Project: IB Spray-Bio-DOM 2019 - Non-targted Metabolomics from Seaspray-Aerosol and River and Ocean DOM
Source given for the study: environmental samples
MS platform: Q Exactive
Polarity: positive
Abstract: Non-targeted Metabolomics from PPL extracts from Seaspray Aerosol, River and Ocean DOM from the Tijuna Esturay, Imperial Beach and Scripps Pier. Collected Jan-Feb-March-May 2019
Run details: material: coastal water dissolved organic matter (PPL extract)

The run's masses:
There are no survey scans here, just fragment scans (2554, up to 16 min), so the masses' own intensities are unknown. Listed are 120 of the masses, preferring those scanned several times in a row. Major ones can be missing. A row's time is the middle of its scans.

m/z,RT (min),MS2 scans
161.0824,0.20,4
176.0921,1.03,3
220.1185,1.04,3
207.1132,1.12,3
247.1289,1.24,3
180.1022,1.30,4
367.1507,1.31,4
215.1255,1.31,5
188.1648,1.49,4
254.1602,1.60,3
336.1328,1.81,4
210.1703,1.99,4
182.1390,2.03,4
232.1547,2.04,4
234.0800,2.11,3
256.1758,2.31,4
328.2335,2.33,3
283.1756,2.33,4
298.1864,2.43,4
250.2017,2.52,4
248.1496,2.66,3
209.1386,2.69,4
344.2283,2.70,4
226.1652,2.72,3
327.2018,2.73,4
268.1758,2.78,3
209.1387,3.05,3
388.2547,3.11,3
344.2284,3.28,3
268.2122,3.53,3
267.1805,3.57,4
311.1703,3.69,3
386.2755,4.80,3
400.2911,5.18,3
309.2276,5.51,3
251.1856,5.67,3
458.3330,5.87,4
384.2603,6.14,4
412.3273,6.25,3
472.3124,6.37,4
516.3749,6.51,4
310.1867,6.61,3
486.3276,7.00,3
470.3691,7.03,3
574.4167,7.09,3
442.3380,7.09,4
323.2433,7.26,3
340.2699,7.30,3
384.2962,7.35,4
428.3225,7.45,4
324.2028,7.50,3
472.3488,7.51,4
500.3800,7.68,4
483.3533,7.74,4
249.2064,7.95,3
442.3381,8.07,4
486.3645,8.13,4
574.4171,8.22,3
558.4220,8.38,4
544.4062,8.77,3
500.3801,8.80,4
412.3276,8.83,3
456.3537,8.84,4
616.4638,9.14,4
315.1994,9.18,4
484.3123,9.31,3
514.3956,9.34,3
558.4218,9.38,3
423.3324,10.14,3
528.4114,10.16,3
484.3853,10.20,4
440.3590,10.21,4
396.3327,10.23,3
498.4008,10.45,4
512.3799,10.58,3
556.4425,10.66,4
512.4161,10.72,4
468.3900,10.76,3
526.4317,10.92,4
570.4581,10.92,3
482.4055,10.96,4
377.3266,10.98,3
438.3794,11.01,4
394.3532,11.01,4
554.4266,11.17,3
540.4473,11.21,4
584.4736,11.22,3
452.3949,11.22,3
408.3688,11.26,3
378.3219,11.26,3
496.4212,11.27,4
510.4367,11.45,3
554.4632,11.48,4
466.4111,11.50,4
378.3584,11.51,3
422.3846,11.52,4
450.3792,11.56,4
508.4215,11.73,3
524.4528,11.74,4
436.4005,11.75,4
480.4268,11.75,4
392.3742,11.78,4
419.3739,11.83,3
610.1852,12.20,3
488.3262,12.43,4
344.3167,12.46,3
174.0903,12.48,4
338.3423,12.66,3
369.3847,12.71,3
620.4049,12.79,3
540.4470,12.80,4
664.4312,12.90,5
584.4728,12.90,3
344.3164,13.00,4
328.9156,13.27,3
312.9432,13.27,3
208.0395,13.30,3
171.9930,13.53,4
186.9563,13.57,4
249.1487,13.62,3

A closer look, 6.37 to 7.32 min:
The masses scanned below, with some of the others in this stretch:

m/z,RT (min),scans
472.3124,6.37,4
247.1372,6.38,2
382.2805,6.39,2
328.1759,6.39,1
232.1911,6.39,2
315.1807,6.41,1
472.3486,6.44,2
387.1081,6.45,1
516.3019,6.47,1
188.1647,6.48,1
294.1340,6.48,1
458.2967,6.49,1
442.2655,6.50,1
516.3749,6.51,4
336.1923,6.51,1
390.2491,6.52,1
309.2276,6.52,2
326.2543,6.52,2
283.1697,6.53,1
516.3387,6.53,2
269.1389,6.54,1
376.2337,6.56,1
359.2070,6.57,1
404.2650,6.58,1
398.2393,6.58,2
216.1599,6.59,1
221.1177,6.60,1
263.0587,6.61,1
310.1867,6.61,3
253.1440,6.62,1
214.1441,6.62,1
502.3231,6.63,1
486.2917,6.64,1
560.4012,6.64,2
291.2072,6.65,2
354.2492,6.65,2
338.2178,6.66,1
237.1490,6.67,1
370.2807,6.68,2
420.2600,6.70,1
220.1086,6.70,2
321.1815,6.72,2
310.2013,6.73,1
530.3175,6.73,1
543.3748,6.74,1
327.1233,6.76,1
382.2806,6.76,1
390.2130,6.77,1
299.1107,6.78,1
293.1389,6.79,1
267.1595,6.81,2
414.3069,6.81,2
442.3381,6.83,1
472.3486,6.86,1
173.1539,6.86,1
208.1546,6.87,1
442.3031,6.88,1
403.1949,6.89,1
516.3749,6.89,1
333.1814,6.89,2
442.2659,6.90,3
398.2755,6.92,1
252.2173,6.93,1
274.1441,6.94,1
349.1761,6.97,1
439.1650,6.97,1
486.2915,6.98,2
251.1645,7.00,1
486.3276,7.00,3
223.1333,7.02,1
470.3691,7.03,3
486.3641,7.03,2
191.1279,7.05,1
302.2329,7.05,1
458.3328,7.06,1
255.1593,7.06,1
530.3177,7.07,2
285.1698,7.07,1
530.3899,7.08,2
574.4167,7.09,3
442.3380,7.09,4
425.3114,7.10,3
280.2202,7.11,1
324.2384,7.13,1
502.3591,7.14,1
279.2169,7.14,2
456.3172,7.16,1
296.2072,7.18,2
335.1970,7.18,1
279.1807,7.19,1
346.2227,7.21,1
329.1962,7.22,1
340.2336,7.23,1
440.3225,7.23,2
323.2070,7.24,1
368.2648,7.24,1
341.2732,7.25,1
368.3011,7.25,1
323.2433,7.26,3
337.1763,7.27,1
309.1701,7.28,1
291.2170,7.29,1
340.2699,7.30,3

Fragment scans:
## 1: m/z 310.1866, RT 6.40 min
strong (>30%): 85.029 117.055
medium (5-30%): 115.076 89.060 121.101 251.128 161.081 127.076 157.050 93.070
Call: C13H28NO7+; most likely C13H24O7 as [M+NH4]+. No structure assigned. (p = 0.82).
Fragment ions:
- 85.029 C4H5O2+
- 89.060 C4H9O2+
- 93.070 C7H9+
- 115.076 C6H11O2+
- 117.055 C5H9O3+
- 121.101 C9H13+
- 127.076 C7H11O2+
- 157.050 C7H9O4+
- 161.081 C7H13O4+

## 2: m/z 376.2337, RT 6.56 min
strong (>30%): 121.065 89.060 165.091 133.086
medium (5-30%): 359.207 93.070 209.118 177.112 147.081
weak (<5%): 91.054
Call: [M+NH4]+ of C18H30O7, probably OCCOCCOCCOCCOCCOCCOc1ccccc1. (p = 0.78). Likely class: Phenol ethers.
Possible structures for C18H30O7 [M+NH4]+ (probability):
- OCCOCCOCCOCCOCCOCCOc1ccccc1, p=78%
- not listed, p=22%
Fragment ions:
- 89.060 C4H9O2+ from *CCOCCO
- 91.054 C7H7+
- 93.070 C7H9+
- 121.065 C8H9O+ from *CCOc1ccccc1
- 147.081 C10H11O+
- 165.091 C10H13O2+ from *CCOCCOc1ccccc1
- 177.112 C8H17O4+ from *CCOCCOCCOCCO
- 359.207 C18H31O7+ (loss of NH3)

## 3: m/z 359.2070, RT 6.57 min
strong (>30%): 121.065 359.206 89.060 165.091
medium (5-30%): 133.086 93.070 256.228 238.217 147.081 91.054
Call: Comes out with scan 2, and together they fit one molecule, C18H30O7, as [M+NH4]+ there and [M+H]+ here. [M+H]+ of C18H30O7; best candidate, uncertain: OCCOCCOCCOCCOCCOCCOc1ccccc1. (p = 0.65). Likely class: Phenol ethers.
Possible structures for C18H30O7 [M+H]+ (probability):
- OCCOCCOCCOCCOCCOCCOc1ccccc1, p=65%
- not listed, p=35%
Fragment ions:
- 89.060 C4H9O2+
- 91.054 C7H7+
- 93.070 C7H9+
- 121.065 C8H9O+
- 147.081 C10H11O+
- 165.091 C10H13O2+
- 359.206 C18H31O7+ (precursor)

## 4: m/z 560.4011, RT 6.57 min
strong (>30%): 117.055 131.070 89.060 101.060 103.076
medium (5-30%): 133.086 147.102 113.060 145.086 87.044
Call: C26H58NO11+; most likely C26H54O11 as [M+NH4]+. No structure assigned. (p = 0.98).
Fragment ions:
- 87.044 C4H7O2+
- 89.060 C4H9O2+
- 101.060 C5H9O2+
- 103.076 C5H11O2+
- 113.060 C6H9O2+
- 117.055 C5H9O3+
- 131.070 C6H11O3+
- 145.086 C7H13O3+
- 147.102 C7H15O3+

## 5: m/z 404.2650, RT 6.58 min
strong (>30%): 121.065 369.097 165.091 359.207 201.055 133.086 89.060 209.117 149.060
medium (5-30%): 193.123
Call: Tentative composition C20H38NO7+. (p = 0.57).
Fragment ions:
- 89.060 C4H9O2+
- 121.065 C8H9O+
- 149.060 C9H9O2+
- 165.091 C10H13O2+
- 193.123 C12H17O2+
- 201.055 C12H9O3+
- 209.117 C12H17O3+
- 359.207 C18H31O7+ (loss of C2H7N)

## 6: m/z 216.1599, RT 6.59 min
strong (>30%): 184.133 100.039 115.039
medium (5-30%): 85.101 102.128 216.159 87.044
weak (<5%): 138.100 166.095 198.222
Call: [M+H]+ of C11H21NO3; a weak lead is methyl 4-(hexylamino)-4-oxobutanoate, CCCCCCNC(=O)CCC(=O)OC or something close to it. (p = 0.50). Likely class: Fatty Acyls.
Possible structures for C11H21NO3 [M+H]+ (probability):
- methyl 4-(hexylamino)-4-oxobutanoate, CCCCCCNC(=O)CCC(=O)OC, p=16%
- not listed, p=84%
Fragment ions:
- 85.101 C6H13+
- 87.044 C4H7O2+
- 100.039 C4H6NO2+
- 102.128 C6H16N+
- 115.039 C5H7O3+
- 184.133 C10H18NO2+ (loss of CH4O)
- 216.159 C11H22NO3+ (precursor)

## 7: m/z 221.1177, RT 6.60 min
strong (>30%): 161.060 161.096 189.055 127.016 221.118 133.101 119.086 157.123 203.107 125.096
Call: Composition C13H17O3+; not identified further. (p = 1.00).
Fragment ions:
- 119.086 C9H11+
- 125.096 C8H13O+ (loss of C5H4O2)
- 161.060 C10H9O2+ (loss of C3H8O)
- 161.096 C11H13O+ (loss of C2H4O2)
- 203.107 C13H15O2+ (loss of H2O)
- 221.118 C13H17O3+ (precursor)

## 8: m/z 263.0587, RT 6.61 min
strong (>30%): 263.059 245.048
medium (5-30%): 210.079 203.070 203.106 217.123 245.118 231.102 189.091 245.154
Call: [M+H]+ of C13H11ClN2O2: Clonixin, Cc1c(Cl)cccc1Nc1ncccc1C(=O)O, or an isomer much like it. (p = 0.95).
Possible structures for C13H11ClN2O2 [M+H]+ (probability):
- Clonixin, Cc1c(Cl)cccc1Nc1ncccc1C(=O)O, p=49%
- not listed, p=51%
Fragment ions:
- 210.079 C13H10N2O+•
- 245.048 C13H10ClN2O+ (loss of H2O)
- 263.059 C13H12ClN2O2+ (precursor)

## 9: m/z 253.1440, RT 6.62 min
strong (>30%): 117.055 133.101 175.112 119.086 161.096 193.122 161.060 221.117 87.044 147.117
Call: C14H21O4+; most likely C14H20O4 as [M+H]+. No structure assigned. (p = 0.83).
Fragment ions:
- 87.044 C4H7O2+
- 117.055 C5H9O3+
- 119.086 C9H11+
- 147.117 C11H15+
- 161.096 C11H13O+ (loss of C3H8O3)
- 175.112 C12H15O+ (loss of C2H6O3)
- 193.122 C12H17O2+ (loss of C2H4O2)
- 221.117 C13H17O3+ (loss of CH4O)

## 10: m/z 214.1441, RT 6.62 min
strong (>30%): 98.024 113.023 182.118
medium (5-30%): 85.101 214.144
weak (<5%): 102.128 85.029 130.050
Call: Composition C11H20NO3+; not identified further. (p = 1.00). Likely class: Fatty Acyls.
Fragment ions:
- 85.101 C6H13+
- 98.024 C4H4NO2+
- 113.023 C5H5O3+
- 182.118 C10H16NO2+ (loss of CH4O)
- 214.144 C11H20NO3+ (precursor)

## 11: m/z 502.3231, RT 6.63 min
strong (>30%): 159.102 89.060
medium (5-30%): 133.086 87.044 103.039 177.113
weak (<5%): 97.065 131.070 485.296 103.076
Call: C22H48NO11+; most likely C22H44O11 as [M+NH4]+. No structure assigned. (p = 0.99). Likely class: Carboxylic acids and derivatives.
Possible structures for C22H44O11 [M+NH4]+ (probability):
- CCCCOC(=O)COCCOCCOCCOCCOCCOCCOCCOCCO (in silico), p=14%
- C=COCCOCCOCCOCCOCCOCCOCCOCCOCCOCCO, p=4%
- not listed, p=82%
Fragment ions:
- 87.044 C4H7O2+
- 89.060 C4H9O2+
- 97.065 C6H9O+
- 103.039 C4H7O3+
- 131.070 C6H11O3+
- 159.102 C8H15O3+
- 177.113 C8H17O4+
- 485.296 C22H45O11+ (loss of NH3)

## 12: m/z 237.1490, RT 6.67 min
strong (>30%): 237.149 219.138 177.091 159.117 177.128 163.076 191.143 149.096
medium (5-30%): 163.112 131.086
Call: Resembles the [M+H-H2O]+ spectrum of Walleminone (C=C1CC(O)C(O)C(C)C(=O)CC2C1CC2(C)C, m/z 235.1693); the precursor differs by +O -CH2. (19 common, 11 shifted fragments) Ion formula C14H21O3+. Treat the relationship as a lead only.
Fragment ions:
- 131.086 C10H11+
- 149.096 C10H13O+ (loss of C4H8O2)
- 159.117 C12H15+ (loss of C2H6O3)
- 163.076 C10H11O2+ (loss of C4H10O)
- 163.112 C11H15O+ (loss of C3H6O2)
- 177.091 C11H13O2+ (loss of C3H8O)
- 177.128 C12H17O+ (loss of C2H4O2)
- 191.143 C13H19O+ (loss of CH2O2)
- 219.138 C14H19O2+ (loss of H2O)
- 237.149 C14H21O3+ (precursor)

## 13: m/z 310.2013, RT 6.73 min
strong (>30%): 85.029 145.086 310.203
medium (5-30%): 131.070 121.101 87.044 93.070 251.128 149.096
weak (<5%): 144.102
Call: Lipid: CAR 10:3 (C17H27NO4, [M+H]+). Double-bond position and branching are not determined.
Fragment ions:
- 85.029 C4H5O2+
- 87.044 C4H7O2+
- 93.070 C7H9+
- 121.101 C9H13+
- 131.070 C6H11O3+
- 144.102 C7H14NO2+
- 145.086 C7H13O3+
- 149.096 C10H13O+
- 251.128 C14H19O4+ (loss of C3H9N)
- 310.203 C17H28NO4+ (precursor)

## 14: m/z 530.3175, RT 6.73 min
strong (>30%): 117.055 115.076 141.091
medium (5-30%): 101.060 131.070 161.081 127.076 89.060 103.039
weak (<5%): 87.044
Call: C23H48NO12+; most likely C23H44O12 as [M+NH4]+. No structure assigned. (p = 0.99).
Possible structures for C23H44O12 [M+NH4]+ (probability):
- C=COCCOCCOCCOCCOCCOCCOCCOCCOCCOCC(=O)OC, p=17%
- not listed, p=83%
Fragment ions:
- 87.044 C4H7O2+
- 89.060 C4H9O2+
- 101.060 C5H9O2+
- 103.039 C4H7O3+
- 115.076 C6H11O2+
- 117.055 C5H9O3+
- 127.076 C7H11O2+
- 131.070 C6H11O3+
- 141.091 C8H13O2+
- 161.081 C7H13O4+

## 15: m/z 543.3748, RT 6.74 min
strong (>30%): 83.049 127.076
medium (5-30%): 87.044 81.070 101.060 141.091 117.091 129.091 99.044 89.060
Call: Tentative composition C26H55O11+. (p = 0.76).
Fragment ions:
- 81.070 C6H9+
- 83.049 C5H7O+
- 87.044 C4H7O2+
- 89.060 C4H9O2+
- 99.044 C5H7O2+
- 101.060 C5H9O2+
- 117.091 C6H13O2+
- 127.076 C7H11O2+
- 129.091 C7H13O2+
- 141.091 C8H13O2+

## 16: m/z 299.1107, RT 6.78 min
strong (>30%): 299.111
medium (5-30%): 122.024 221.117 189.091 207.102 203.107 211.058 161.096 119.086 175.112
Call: Tentative composition C12H20NaO7+. This scan alone may not settle the call. (p = 0.76).
Fragment ions:
- 119.086 C9H11+
- 161.096 C11H13O+
- 207.102 C12H15O3+
- 211.058 C8H12NaO5+ (loss of C4H8O2)
- 299.111 C12H20NaO7+ (precursor)

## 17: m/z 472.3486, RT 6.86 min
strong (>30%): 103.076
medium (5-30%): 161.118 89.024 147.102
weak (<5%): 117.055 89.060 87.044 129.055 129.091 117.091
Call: C22H50NO9+; most likely C22H46O9 as [M+NH4]+. No structure assigned. (p = 0.95). Likely class: Organooxygen compounds.
Fragment ions:
- 87.044 C4H7O2+
- 89.024 C3H5O3+
- 89.060 C4H9O2+
- 103.076 C5H11O2+
- 117.055 C5H9O3+
- 129.055 C6H9O3+
- 129.091 C7H13O2+
- 147.102 C7H15O3+
- 161.118 C8H17O3+

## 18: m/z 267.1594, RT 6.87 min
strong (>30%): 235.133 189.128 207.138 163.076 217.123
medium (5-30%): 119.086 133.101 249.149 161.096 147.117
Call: Composition C15H23O4+; not identified further. (p = 1.00).
Fragment ions:
- 119.086 C9H11+
- 147.117 C11H15+
- 161.096 C11H13O+
- 163.076 C10H11O2+
- 189.128 C13H17O+ (loss of C2H6O3)
- 207.138 C13H19O2+ (loss of C2H4O2)
- 217.123 C14H17O2+
- 235.133 C14H19O3+ (loss of CH4O)
- 249.149 C15H21O3+ (loss of H2O)

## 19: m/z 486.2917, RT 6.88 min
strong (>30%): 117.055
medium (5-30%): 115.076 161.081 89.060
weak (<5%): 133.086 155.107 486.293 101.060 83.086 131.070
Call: C21H44NO11+; most likely C21H40O11 as [M+NH4]+. No structure assigned. (p = 0.95). Likely class: Carboxylic acids and derivatives.
Possible structures (probability):
- C=COCCOCCOCCOCCOCCOCCOCCOCCOCC(=O)OC as [M+NH4]+, p=50%
- COC(=O)COCCOCCOCCOCCOCCOCCOCCOCCOCCN as [M+H]+, p=5%
- not listed, p=45%
Fragment ions:
- 89.060 C4H9O2+
- 115.076 C6H11O2+
- 117.055 C5H9O3+
- 161.081 C7H13O4+
- 486.293 C21H44NO11+ (precursor)

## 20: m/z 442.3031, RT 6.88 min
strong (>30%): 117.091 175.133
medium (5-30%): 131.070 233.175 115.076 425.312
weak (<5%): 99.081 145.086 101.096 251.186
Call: By mass alone: 131.070 C6H11O3+, 117.091 C6H13O2+, 115.076 C6H11O2+.

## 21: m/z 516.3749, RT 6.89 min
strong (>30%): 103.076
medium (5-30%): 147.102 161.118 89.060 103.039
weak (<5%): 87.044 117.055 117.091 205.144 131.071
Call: C24H54NO10+; most likely C24H50O10 as [M+NH4]+. No structure assigned. (p = 0.97). Likely class: Organooxygen compounds.
Fragment ions:
- 89.060 C4H9O2+
- 103.039 C4H7O3+
- 103.076 C5H11O2+
- 147.102 C7H15O3+
- 161.118 C8H17O3+

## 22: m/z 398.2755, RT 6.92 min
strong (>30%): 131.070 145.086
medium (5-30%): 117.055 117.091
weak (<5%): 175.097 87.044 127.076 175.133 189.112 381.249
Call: C18H40NO8+; most likely C18H36O8 as [M+NH4]+. No structure assigned. (p = 0.97).
Fragment ions:
- 87.044 C4H7O2+
- 117.055 C5H9O3+
- 117.091 C6H13O2+
- 131.070 C6H11O3+
- 145.086 C7H13O3+
- 175.097 C8H15O4+

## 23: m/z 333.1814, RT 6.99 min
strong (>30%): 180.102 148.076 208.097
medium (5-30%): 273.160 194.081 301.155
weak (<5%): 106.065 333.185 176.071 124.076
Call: C18H25N2O4+; most likely C18H24N2O4 as [M+H]+. No structure assigned. (p = 0.96).
Fragment ions:
- 106.065 C7H8N+
- 148.076 C9H10NO+
- 180.102 C10H14NO2+
- 194.081 C10H12NO3+
- 208.097 C11H14NO3+
- 273.160 C16H21N2O2+ (loss of C2H4O2)
- 301.155 C17H21N2O3+ (loss of CH4O)
- 333.185 C18H25N2O4+ (precursor)

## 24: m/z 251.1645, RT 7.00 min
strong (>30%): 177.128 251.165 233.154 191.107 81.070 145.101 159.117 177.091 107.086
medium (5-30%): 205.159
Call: C15H23O3+; most likely C15H22O3 as [M+H]+. No structure assigned. (p = 0.86).
Fragment ions:
- 81.070 C6H9+
- 107.086 C8H11+
- 145.101 C11H13+
- 159.117 C12H15+ (loss of C3H8O3)
- 177.091 C11H13O2+ (loss of C4H10O)
- 177.128 C12H17O+ (loss of C3H6O2)
- 191.107 C12H15O2+ (loss of C3H8O)
- 205.159 C14H21O+ (loss of CH2O2)
- 233.154 C15H21O2+ (loss of H2O)
- 251.165 C15H23O3+ (precursor)

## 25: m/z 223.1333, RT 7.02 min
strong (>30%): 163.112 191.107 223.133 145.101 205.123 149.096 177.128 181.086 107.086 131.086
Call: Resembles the [M+H]+ spectrum of Methyl jasmonate (CCC=CCC1C(=O)CCC1CC(=O)OC, m/z 225.1485); the precursor differs by -H2. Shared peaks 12, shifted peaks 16. Formula C13H18O3, [M+H]+. The formula is firmer than the structure.
Fragment ions:
- 107.086 C8H11+
- 131.086 C10H11+ (loss of C3H8O3)
- 145.101 C11H13+ (loss of C2H6O3)
- 149.096 C10H13O+ (loss of C3H6O2)
- 163.112 C11H15O+ (loss of C2H4O2)
- 191.107 C12H15O2+ (loss of CH4O)
- 205.123 C13H17O2+ (loss of H2O)
- 223.133 C13H19O3+ (precursor)

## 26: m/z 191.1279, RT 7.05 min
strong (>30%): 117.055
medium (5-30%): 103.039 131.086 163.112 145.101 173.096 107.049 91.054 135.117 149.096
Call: C9H19O4+; most likely C9H18O4 as [M+H]+. No structure assigned. (p = 0.90).
Fragment ions:
- 91.054 C7H7+
- 103.039 C4H7O3+ (loss of C5H12O)
- 107.049 C7H7O+
- 117.055 C5H9O3+ (loss of C4H10O)

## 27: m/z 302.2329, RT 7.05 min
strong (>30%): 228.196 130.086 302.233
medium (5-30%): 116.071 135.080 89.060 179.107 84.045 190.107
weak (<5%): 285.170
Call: Composition C16H32NO4+; not identified further. (p = 1.00).
Fragment ions:
- 84.045 C4H6NO+
- 116.071 C5H10NO2+
- 130.086 C6H12NO2+
- 135.080 C9H11O+
- 190.107 C8H16NO4+
- 228.196 C13H26NO2+ (loss of C3H6O2)
- 302.233 C16H32NO4+ (precursor)

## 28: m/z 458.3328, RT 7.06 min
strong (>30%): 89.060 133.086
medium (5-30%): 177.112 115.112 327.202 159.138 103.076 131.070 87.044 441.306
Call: C21H48NO9+; most likely C21H44O9 as [M+NH4]+. No structure assigned. (p = 0.99).
Possible structures for C21H44O9 [M+NH4]+ (probability):
- CCCCOCC(C)OCCOCCOCCOCCOCCOCCOCCO (in silico), p=10%
- CCCCCOCCOCCOCCOCCOCCOCCOCCOCCO, p=10%
- CCC(C)COCCOCCOCCOCCOCCOCCOCCOCCO, p=6%
- CC(C)CCOCCOCCOCCOCCOCCOCCOCCOCCO, p=5%
- not listed, p=69%
Fragment ions:
- 87.044 C4H7O2+
- 89.060 C4H9O2+
- 103.076 C5H11O2+
- 115.112 C7H15O+
- 131.070 C6H11O3+
- 159.138 C9H19O2+
- 177.112 C8H17O4+
- 327.202 C14H31O8+
- 441.306 C21H45O9+ (loss of NH3)

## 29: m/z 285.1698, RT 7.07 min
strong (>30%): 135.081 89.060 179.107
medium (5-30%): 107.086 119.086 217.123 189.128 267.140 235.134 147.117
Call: C15H25O5+; most likely C15H24O5 as [M+H]+. No structure assigned. (p = 0.88).
Possible structures for C15H24O5 [M+H]+ (probability):
- 2-[2-[2-[2-(4-methylphenoxy)ethoxy]ethoxy]ethoxy]ethanol, Cc1ccc(OCCOCCOCCOCCO)cc1, p=7%
- 2-[2-[2-[2-(3-methylphenoxy)ethoxy]ethoxy]ethoxy]ethanol, Cc1cccc(OCCOCCOCCOCCO)c1, p=3%
- not listed, p=90%
Fragment ions:
- 89.060 C4H9O2+
- 107.086 C8H11+
- 119.086 C9H11+
- 135.081 C9H11O+
- 147.117 C11H15+
- 179.107 C11H15O2+
- 189.128 C13H17O+
- 217.123 C14H17O2+
- 235.134 C14H19O3+

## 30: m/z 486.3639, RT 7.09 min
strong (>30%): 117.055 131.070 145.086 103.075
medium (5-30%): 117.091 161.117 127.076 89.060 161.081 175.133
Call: C23H52NO9+; most likely C23H48O9 as [M+NH4]+. No structure assigned. (p = 0.91).
Fragment ions:
- 89.060 C4H9O2+
- 103.075 C5H11O2+
- 117.055 C5H9O3+
- 117.091 C6H13O2+
- 127.076 C7H11O2+
- 131.070 C6H11O3+
- 145.086 C7H13O3+
- 161.081 C7H13O4+
- 161.117 C8H17O3+
- 175.133 C9H19O3+

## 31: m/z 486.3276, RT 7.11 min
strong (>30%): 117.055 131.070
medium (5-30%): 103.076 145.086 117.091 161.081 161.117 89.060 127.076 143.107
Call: C22H48NO10+; most likely C22H44O10 as [M+NH4]+. No structure assigned. (p = 0.98). Likely class: Carboxylic acids and derivatives.
Possible structures for C22H44O10 [M+NH4]+ (probability):
- COCCOCCOCCOCCOCCOCCOCCOCCC(=O)OC(C)(C)C, p=16%
- CCCCOCCOCCOCCOCCOCCOCCOCCOCCC(=O)OC, p=11%
- CCOC(=O)CCOCCOCCOCCOCCOCCOCCOCCOC(C)C, p=5%
- not listed, p=68%
Fragment ions:
- 89.060 C4H9O2+
- 103.076 C5H11O2+
- 117.055 C5H9O3+
- 117.091 C6H13O2+
- 127.076 C7H11O2+
- 131.070 C6H11O3+
- 143.107 C8H15O2+
- 145.086 C7H13O3+
- 161.081 C7H13O4+
- 161.117 C8H17O3+

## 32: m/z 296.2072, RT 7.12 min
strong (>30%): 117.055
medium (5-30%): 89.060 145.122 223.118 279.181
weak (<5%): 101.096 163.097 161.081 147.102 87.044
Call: [M+NH4]+ of C13H26O6; best candidate, uncertain: methyl 2-[2-[2-(2-butoxyethoxy)ethoxy]ethoxy]acetate, CCCCOCCOCCOCCOCC(=O)OC. (p = 0.66).
Possible structures for C13H26O6 [M+NH4]+ (probability):
- methyl 2-[2-[2-(2-butoxyethoxy)ethoxy]ethoxy]acetate, CCCCOCCOCCOCCOCC(=O)OC, p=66%
- not listed, p=34%
Fragment ions:
- 89.060 C4H9O2+
- 101.096 C6H13O+
- 117.055 C5H9O3+
- 145.122 C8H17O2+
- 223.118 C9H19O6+ (loss of C4H11N)
- 279.181 C13H27O6+ (loss of NH3)

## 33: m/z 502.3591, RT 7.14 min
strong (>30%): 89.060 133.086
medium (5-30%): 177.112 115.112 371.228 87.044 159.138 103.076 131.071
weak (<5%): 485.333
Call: C23H52NO10+; most likely C23H48O10 as [M+NH4]+. No structure assigned. (p = 0.88). Likely class: Organooxygen compounds.
Possible structures for C23H48O10 [M+NH4]+ (probability):
- CC(CO)OCC(C)OCC(C)OCC(C)OCC(C)OCCOCCOCCOCCO (in silico), p=9%
- CC(O)COC(C)COC(C)COC(C)COC(C)COCCOCCOCCOCCO (in silico), p=8%
- not listed, p=83%
Fragment ions:
- 87.044 C4H7O2+
- 89.060 C4H9O2+
- 103.076 C5H11O2+
- 115.112 C7H15O+
- 131.071 C6H11O3+
- 159.138 C9H19O2+
- 177.112 C8H17O4+
- 371.228 C16H35O9+
- 485.333 C23H49O10+ (loss of NH3)

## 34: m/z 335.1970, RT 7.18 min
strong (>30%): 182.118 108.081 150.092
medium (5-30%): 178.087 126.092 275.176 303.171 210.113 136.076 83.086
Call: Composition C18H27N2O4+; not identified further. (p = 0.97).
Fragment ions:
- 83.086 C6H11+
- 108.081 C7H10N+
- 126.092 C7H12NO+
- 136.076 C8H10NO+
- 150.092 C9H12NO+
- 178.087 C10H12NO2+
- 182.118 C10H16NO2+
- 210.113 C11H16NO3+
- 275.176 C16H23N2O2+ (loss of C2H4O2)
- 303.171 C17H23N2O3+ (loss of CH4O)

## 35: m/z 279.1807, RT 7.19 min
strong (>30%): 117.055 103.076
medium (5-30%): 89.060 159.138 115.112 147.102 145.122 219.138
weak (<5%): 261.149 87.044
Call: Elutes with scan 32, and the two masses fit one molecule, C13H26O6, as [M+NH4]+ there and [M+H]+ here. So this ion is probably C13H27O6+.
Possible structures for C13H26O6 [M+H]+ (probability):
- methyl 2-[2-[2-(2-butoxyethoxy)ethoxy]ethoxy]acetate, CCCCOCCOCCOCCOCC(=O)OC, p=52%
- CCCCOCCOCCOCCOC(=O)COC (in silico), p=3%
- not listed, p=45%
Fragment ions:
- 87.044 C4H7O2+
- 89.060 C4H9O2+
- 103.076 C5H11O2+
- 115.112 C7H15O+
- 117.055 C5H9O3+
- 145.122 C8H17O2+
- 147.102 C7H15O3+
- 159.138 C9H19O2+

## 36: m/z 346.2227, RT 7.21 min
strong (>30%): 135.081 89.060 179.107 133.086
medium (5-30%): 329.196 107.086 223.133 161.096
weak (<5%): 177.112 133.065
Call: [M+NH4]+ of C17H28O6; a weak lead is Cc1ccc(OCCOCCOCCOCCOCCO)cc1 or something close to it. (p = 0.51).
Possible structures for C17H28O6 [M+NH4]+ (probability):
- Cc1ccc(OCCOCCOCCOCCOCCO)cc1, p=33%
- Cc1cccc(OCCOCCOCCOCCOCCO)c1 (in silico), p=4%
- Cc1ccccc1OCCOCCOCCOCCOCCO (in silico), p=3%
- not listed, p=60%
Fragment ions:
- 89.060 C4H9O2+
- 107.086 C8H11+
- 135.081 C9H11O+
- 161.096 C11H13O+
- 177.112 C8H17O4+
- 179.107 C11H15O2+
- 329.196 C17H29O6+ (loss of NH3)

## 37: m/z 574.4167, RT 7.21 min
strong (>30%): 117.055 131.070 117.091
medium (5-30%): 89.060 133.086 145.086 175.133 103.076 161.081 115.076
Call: C27H60NO11+; most likely C27H56O11 as [M+NH4]+. No structure assigned. (p = 0.95).
Fragment ions:
- 89.060 C4H9O2+
- 103.076 C5H11O2+
- 115.076 C6H11O2+
- 117.055 C5H9O3+
- 117.091 C6H13O2+
- 131.070 C6H11O3+
- 145.086 C7H13O3+
- 161.081 C7H13O4+
- 175.133 C9H19O3+

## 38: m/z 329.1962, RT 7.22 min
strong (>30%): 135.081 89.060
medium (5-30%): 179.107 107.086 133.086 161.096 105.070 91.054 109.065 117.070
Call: Comes out with scan 36, and together they fit one molecule, C17H28O6, as [M+NH4]+ there and [M+H]+ here. [M+H]+ of C17H28O6; a weak lead is Cc1ccc(OCCOCCOCCOCCOCCO)cc1 or something close to it. (p = 0.50).
Fragment ions:
- 89.060 C4H9O2+
- 91.054 C7H7+
- 105.070 C8H9+
- 107.086 C8H11+
- 109.065 C7H9O+
- 117.070 C9H9+
- 135.081 C9H11O+
- 161.096 C11H13O+
- 179.107 C11H15O2+

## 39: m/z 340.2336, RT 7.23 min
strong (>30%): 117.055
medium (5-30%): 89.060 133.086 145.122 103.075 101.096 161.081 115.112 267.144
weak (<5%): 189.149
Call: [M+NH4]+ of C15H30O7, probably CCCCOCCOCCOCCOCCOCC(=O)OC. (p = 0.73).
Possible structures for C15H30O7 [M+NH4]+ (probability):
- CCCCOCCOCCOCCOCCOCC(=O)OC, p=73%
- not listed, p=27%
Fragment ions:
- 89.060 C4H9O2+
- 101.096 C6H13O+ from *CCOCCCC
- 103.075 C5H11O2+
- 115.112 C7H15O+
- 117.055 C5H9O3+ from *CCOCC(=O)OC
- 145.122 C8H17O2+ from *CCOCCOCCCC
- 161.081 C7H13O4+ from *CCOCCOCC(=O)OC
- 189.149 C10H21O3+ from *CCOCCOCCOCCCC
- 267.144 C11H23O7+ from *OCCOCCOCCOCCOCC(=O)OC

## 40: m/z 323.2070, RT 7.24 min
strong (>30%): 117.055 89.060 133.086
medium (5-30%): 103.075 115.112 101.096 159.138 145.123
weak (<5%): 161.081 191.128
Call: Comes out with scan 39, and together they fit one molecule, C15H30O7, as [M+NH4]+ there and [M+H]+ here. That would make the ion C15H31O7+.
Fragment ions:
- 89.060 C4H9O2+
- 101.096 C6H13O+
- 103.075 C5H11O2+
- 115.112 C7H15O+
- 117.055 C5H9O3+
- 145.123 C8H17O2+
- 159.138 C9H19O2+

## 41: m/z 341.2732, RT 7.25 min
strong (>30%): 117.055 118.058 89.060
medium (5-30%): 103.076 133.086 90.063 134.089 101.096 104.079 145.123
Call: C16H38NO6+; most likely C16H34O6 as [M+NH4]+. No structure assigned. (p = 0.88) Likely class: Organooxygen compounds. The selected precursor is its M+1 isotope peak.

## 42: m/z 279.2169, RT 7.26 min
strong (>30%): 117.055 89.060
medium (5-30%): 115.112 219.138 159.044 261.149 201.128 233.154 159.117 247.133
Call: C14H31O5+; most likely C14H30O5 as [M+H]+. No structure assigned. This scan alone may not settle the call. (p = 0.91).
Possible structures for C14H30O5 [M+H]+ (probability):
- 1-[2-[2-[2-(2-methoxyethoxy)ethoxy]ethoxy]ethoxy]pentane, CCCCCOCCOCCOCCOCCOC, p=16%
- COCCOCCOCCOCCOCCC(C)C, p=9%
- not listed, p=75%
Fragment ions:
- 89.060 C4H9O2+
- 115.112 C7H15O+
- 117.055 C5H9O3+

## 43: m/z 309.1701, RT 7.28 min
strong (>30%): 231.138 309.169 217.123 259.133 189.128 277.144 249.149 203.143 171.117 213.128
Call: Composition C17H25O5+; not identified further. (p = 1.00).
Fragment ions:
- 171.117 C13H15+
- 189.128 C13H17O+
- 203.143 C14H19O+
- 213.128 C15H17O+
- 217.123 C14H17O2+ (loss of C3H8O3)
- 231.138 C15H19O2+ (loss of C2H6O3)
- 249.149 C15H21O3+ (loss of C2H4O2)
- 259.133 C16H19O3+
- 277.144 C16H21O4+ (loss of CH4O)
- 309.169 C17H25O5+ (precursor)

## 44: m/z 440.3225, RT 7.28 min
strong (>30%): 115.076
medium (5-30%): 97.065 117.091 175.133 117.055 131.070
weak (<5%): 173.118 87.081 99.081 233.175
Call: C21H46NO8+; most likely C21H42O8 as [M+NH4]+. No structure assigned. (p = 0.99). Likely class: Organooxygen compounds.
Possible structures for C21H42O8 [M+NH4]+ (probability):
- CC(O)COC(C)COC(C)COC(C)COC(C)COC(C)COCC1CO1 (in silico), p=13%
- not listed, p=87%
Fragment ions:
- 97.065 C6H9O+
- 115.076 C6H11O2+
- 117.055 C5H9O3+
- 117.091 C6H13O2+
- 131.070 C6H11O3+
- 173.118 C9H17O3+
- 175.133 C9H19O3+

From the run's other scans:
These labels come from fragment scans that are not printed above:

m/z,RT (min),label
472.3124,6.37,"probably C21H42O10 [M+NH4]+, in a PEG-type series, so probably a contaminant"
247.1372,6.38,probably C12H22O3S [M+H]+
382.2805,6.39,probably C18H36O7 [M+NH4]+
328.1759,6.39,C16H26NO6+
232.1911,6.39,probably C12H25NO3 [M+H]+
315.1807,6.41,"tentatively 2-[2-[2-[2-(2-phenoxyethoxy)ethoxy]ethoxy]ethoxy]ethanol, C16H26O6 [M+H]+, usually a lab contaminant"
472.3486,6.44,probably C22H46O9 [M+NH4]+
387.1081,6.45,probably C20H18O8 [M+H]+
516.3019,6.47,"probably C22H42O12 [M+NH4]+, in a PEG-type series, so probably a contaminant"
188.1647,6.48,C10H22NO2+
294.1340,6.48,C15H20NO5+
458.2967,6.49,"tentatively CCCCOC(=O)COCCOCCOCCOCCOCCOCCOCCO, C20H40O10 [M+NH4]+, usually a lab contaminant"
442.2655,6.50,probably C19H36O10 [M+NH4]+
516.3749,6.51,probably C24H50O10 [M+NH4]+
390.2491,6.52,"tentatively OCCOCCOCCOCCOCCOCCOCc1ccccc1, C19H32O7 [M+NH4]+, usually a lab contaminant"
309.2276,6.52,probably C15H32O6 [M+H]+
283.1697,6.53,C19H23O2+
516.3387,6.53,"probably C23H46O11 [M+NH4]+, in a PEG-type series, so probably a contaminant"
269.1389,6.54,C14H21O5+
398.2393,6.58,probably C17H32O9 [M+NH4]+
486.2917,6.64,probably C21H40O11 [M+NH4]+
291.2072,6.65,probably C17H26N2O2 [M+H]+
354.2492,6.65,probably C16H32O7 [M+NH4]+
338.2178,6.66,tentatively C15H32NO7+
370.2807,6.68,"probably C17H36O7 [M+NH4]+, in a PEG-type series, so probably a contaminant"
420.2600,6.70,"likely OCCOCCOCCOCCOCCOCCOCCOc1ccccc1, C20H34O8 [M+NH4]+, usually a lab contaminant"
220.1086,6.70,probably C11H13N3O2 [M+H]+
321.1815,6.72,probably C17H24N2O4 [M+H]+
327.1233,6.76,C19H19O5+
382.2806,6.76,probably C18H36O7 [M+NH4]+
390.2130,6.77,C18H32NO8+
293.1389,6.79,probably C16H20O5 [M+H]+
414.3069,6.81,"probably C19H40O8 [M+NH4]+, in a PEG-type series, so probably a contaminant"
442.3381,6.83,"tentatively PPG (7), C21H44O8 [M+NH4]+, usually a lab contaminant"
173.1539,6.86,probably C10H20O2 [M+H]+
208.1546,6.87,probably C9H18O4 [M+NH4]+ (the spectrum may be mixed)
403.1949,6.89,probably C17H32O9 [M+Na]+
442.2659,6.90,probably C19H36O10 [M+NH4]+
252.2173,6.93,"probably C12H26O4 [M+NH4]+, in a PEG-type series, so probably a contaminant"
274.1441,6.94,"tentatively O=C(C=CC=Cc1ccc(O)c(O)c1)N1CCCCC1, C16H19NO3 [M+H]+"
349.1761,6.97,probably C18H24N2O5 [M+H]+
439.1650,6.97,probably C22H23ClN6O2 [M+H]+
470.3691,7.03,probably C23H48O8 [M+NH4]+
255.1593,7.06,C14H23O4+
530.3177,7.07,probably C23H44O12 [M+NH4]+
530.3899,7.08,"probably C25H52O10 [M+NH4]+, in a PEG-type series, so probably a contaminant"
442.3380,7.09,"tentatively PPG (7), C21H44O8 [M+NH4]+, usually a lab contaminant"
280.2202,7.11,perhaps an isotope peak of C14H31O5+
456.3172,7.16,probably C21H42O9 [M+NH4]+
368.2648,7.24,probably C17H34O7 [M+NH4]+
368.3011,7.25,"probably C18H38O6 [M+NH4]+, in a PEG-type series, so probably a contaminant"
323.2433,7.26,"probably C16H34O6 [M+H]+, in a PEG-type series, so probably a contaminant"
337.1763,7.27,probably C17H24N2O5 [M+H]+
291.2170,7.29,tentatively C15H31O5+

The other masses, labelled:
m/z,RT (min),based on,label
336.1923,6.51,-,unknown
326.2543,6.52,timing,probably [M+NH4]+ of the molecule that gives 309.2276 (C15H32O6)
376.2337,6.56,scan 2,"likely OCCOCCOCCOCCOCCOCCOc1ccccc1, C18H30O7 [M+NH4]+, usually a lab contaminant"
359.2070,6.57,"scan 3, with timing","probably [M+H]+ of the molecule that gives 376.2337 (likely OCCOCCOCCOCCOCCOCCOc1ccccc1), usually a lab contaminant"
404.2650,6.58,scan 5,tentatively C20H38NO7+
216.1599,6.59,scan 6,"tentatively methyl 4-(hexylamino)-4-oxobutanoate or an isomer, C11H21NO3 [M+H]+"
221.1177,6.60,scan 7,C13H17O3+
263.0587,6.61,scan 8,"Clonixin or an isomer, C13H11ClN2O2 [M+H]+"
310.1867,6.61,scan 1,probably C13H24O7 [M+NH4]+
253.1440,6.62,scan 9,probably C14H20O4 [M+H]+
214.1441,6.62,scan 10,C11H20NO3+
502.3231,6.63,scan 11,"probably C22H44O11 [M+NH4]+, in a PEG-type series, so probably a contaminant"
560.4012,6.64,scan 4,probably C26H54O11 [M+NH4]+
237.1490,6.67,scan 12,C14H21O3+
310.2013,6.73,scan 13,"CAR 10:3, C17H27NO4 [M+H]+"
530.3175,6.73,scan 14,probably C23H44O12 [M+NH4]+
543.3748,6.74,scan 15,tentatively C26H55O11+
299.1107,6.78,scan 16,tentatively C12H20NaO7+
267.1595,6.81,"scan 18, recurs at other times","C15H23O4+ (perhaps background, or a peak's tail)"
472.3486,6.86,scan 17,probably C22H46O9 [M+NH4]+
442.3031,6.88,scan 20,unknown
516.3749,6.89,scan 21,probably C24H50O10 [M+NH4]+
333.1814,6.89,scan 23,probably C18H24N2O4 [M+H]+
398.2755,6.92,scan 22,probably C18H36O8 [M+NH4]+
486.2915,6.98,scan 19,probably C21H40O11 [M+NH4]+
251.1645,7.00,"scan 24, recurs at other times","probably C15H22O3 [M+H]+ (perhaps background, or a peak's tail)"
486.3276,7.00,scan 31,probably C22H44O10 [M+NH4]+
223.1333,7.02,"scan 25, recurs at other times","probably C13H18O3 [M+H]+ (perhaps background, or a peak's tail)"
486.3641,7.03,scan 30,"probably C23H48O9 [M+NH4]+, in a PEG-type series, so probably a contaminant"
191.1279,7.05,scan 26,probably C9H18O4 [M+H]+
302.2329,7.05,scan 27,C16H32NO4+
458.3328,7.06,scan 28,"probably C21H44O9 [M+NH4]+, in a PEG-type series, so probably a contaminant"
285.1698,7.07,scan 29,probably C15H24O5 [M+H]+
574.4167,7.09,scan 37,"probably C27H56O11 [M+NH4]+, in a PEG-type series, so probably a contaminant"
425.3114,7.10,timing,"probably [M+H]+ of the molecule that gives 442.3380 (tentatively PPG (7)), usually a lab contaminant"
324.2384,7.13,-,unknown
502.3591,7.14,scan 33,"probably C23H48O10 [M+NH4]+, in a PEG-type series, so probably a contaminant"
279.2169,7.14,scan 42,"probably C14H30O5 [M+H]+, in a PEG-type series, so probably a contaminant"
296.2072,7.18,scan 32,"tentatively methyl 2-[2-[2-(2-butoxyethoxy)ethoxy]ethoxy]acetate, C13H26O6 [M+NH4]+, usually a lab contaminant"
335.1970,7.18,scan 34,C18H27N2O4+
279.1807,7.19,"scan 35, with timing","probably [M+H]+ of the molecule that gives 296.2072 (C13H26O6), usually a lab contaminant"
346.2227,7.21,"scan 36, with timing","probably [M+NH4]+ of the molecule that gives 329.1962 (tentatively Cc1ccc(OCCOCCOCCOCCOCCO)cc1 or an isomer), usually a lab contaminant"
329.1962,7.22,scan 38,"tentatively Cc1ccc(OCCOCCOCCOCCOCCO)cc1 or an isomer, C17H28O6 [M+H]+, usually a lab contaminant"
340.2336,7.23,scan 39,"likely CCCCOCCOCCOCCOCCOCC(=O)OC, C15H30O7 [M+NH4]+, usually a lab contaminant"
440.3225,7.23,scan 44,probably C21H42O8 [M+NH4]+
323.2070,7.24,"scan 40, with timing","probably [M+H]+ of the molecule that gives 340.2336 (likely CCCCOCCOCCOCCOCCOCC(=O)OC), usually a lab contaminant"
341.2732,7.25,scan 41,perhaps an isotope peak of C16H38NO6+
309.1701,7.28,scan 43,C17H25O5+
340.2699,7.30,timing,"probably [M+NH4]+ of the molecule that gives 323.2433 (C16H34O6), in a PEG-type series, so probably a contaminant"

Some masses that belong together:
- At 6.52 min, 2 masses probably come from one molecule, C15H32O6: 309.2276 [M+H]+ and 326.2543 [M+NH4]+.
- At 6.56 min, 2 masses probably come from one molecule, likely OCCOCCOCCOCCOCCOCCOc1ccccc1 (C18H30O7), usually a lab contaminant: 376.2337 [M+NH4]+ and 359.2070 [M+H]+.
- At 7.09 min, 2 masses probably come from one molecule, tentatively PPG (7) (C21H44O8), usually a lab contaminant: 442.3380 [M+NH4]+ and 425.3114 [M+H]+.
- At 7.18 min, 2 masses probably come from one molecule, tentatively methyl 2-[2-[2-(2-butoxyethoxy)ethoxy]ethoxy]acetate (C13H26O6), usually a lab contaminant: 296.2072 [M+NH4]+ and 279.1807 [M+H]+.
- At 7.22 min, 2 masses probably come from one molecule, tentatively Cc1ccc(OCCOCCOCCOCCOCCO)cc1 or an isomer (C17H28O6), usually a lab contaminant: 329.1962 [M+H]+ and 346.2227 [M+NH4]+.
- At 7.23 min, 2 masses probably come from one molecule, likely CCCCOCCOCCOCCOCCOCC(=O)OC (C15H30O7), usually a lab contaminant: 340.2336 [M+NH4]+ and 323.2070 [M+H]+.
- At 7.26 min, 2 masses probably come from one molecule, C16H34O6, in a PEG-type series, so probably a contaminant: 323.2433 [M+H]+ and 340.2699 [M+NH4]+.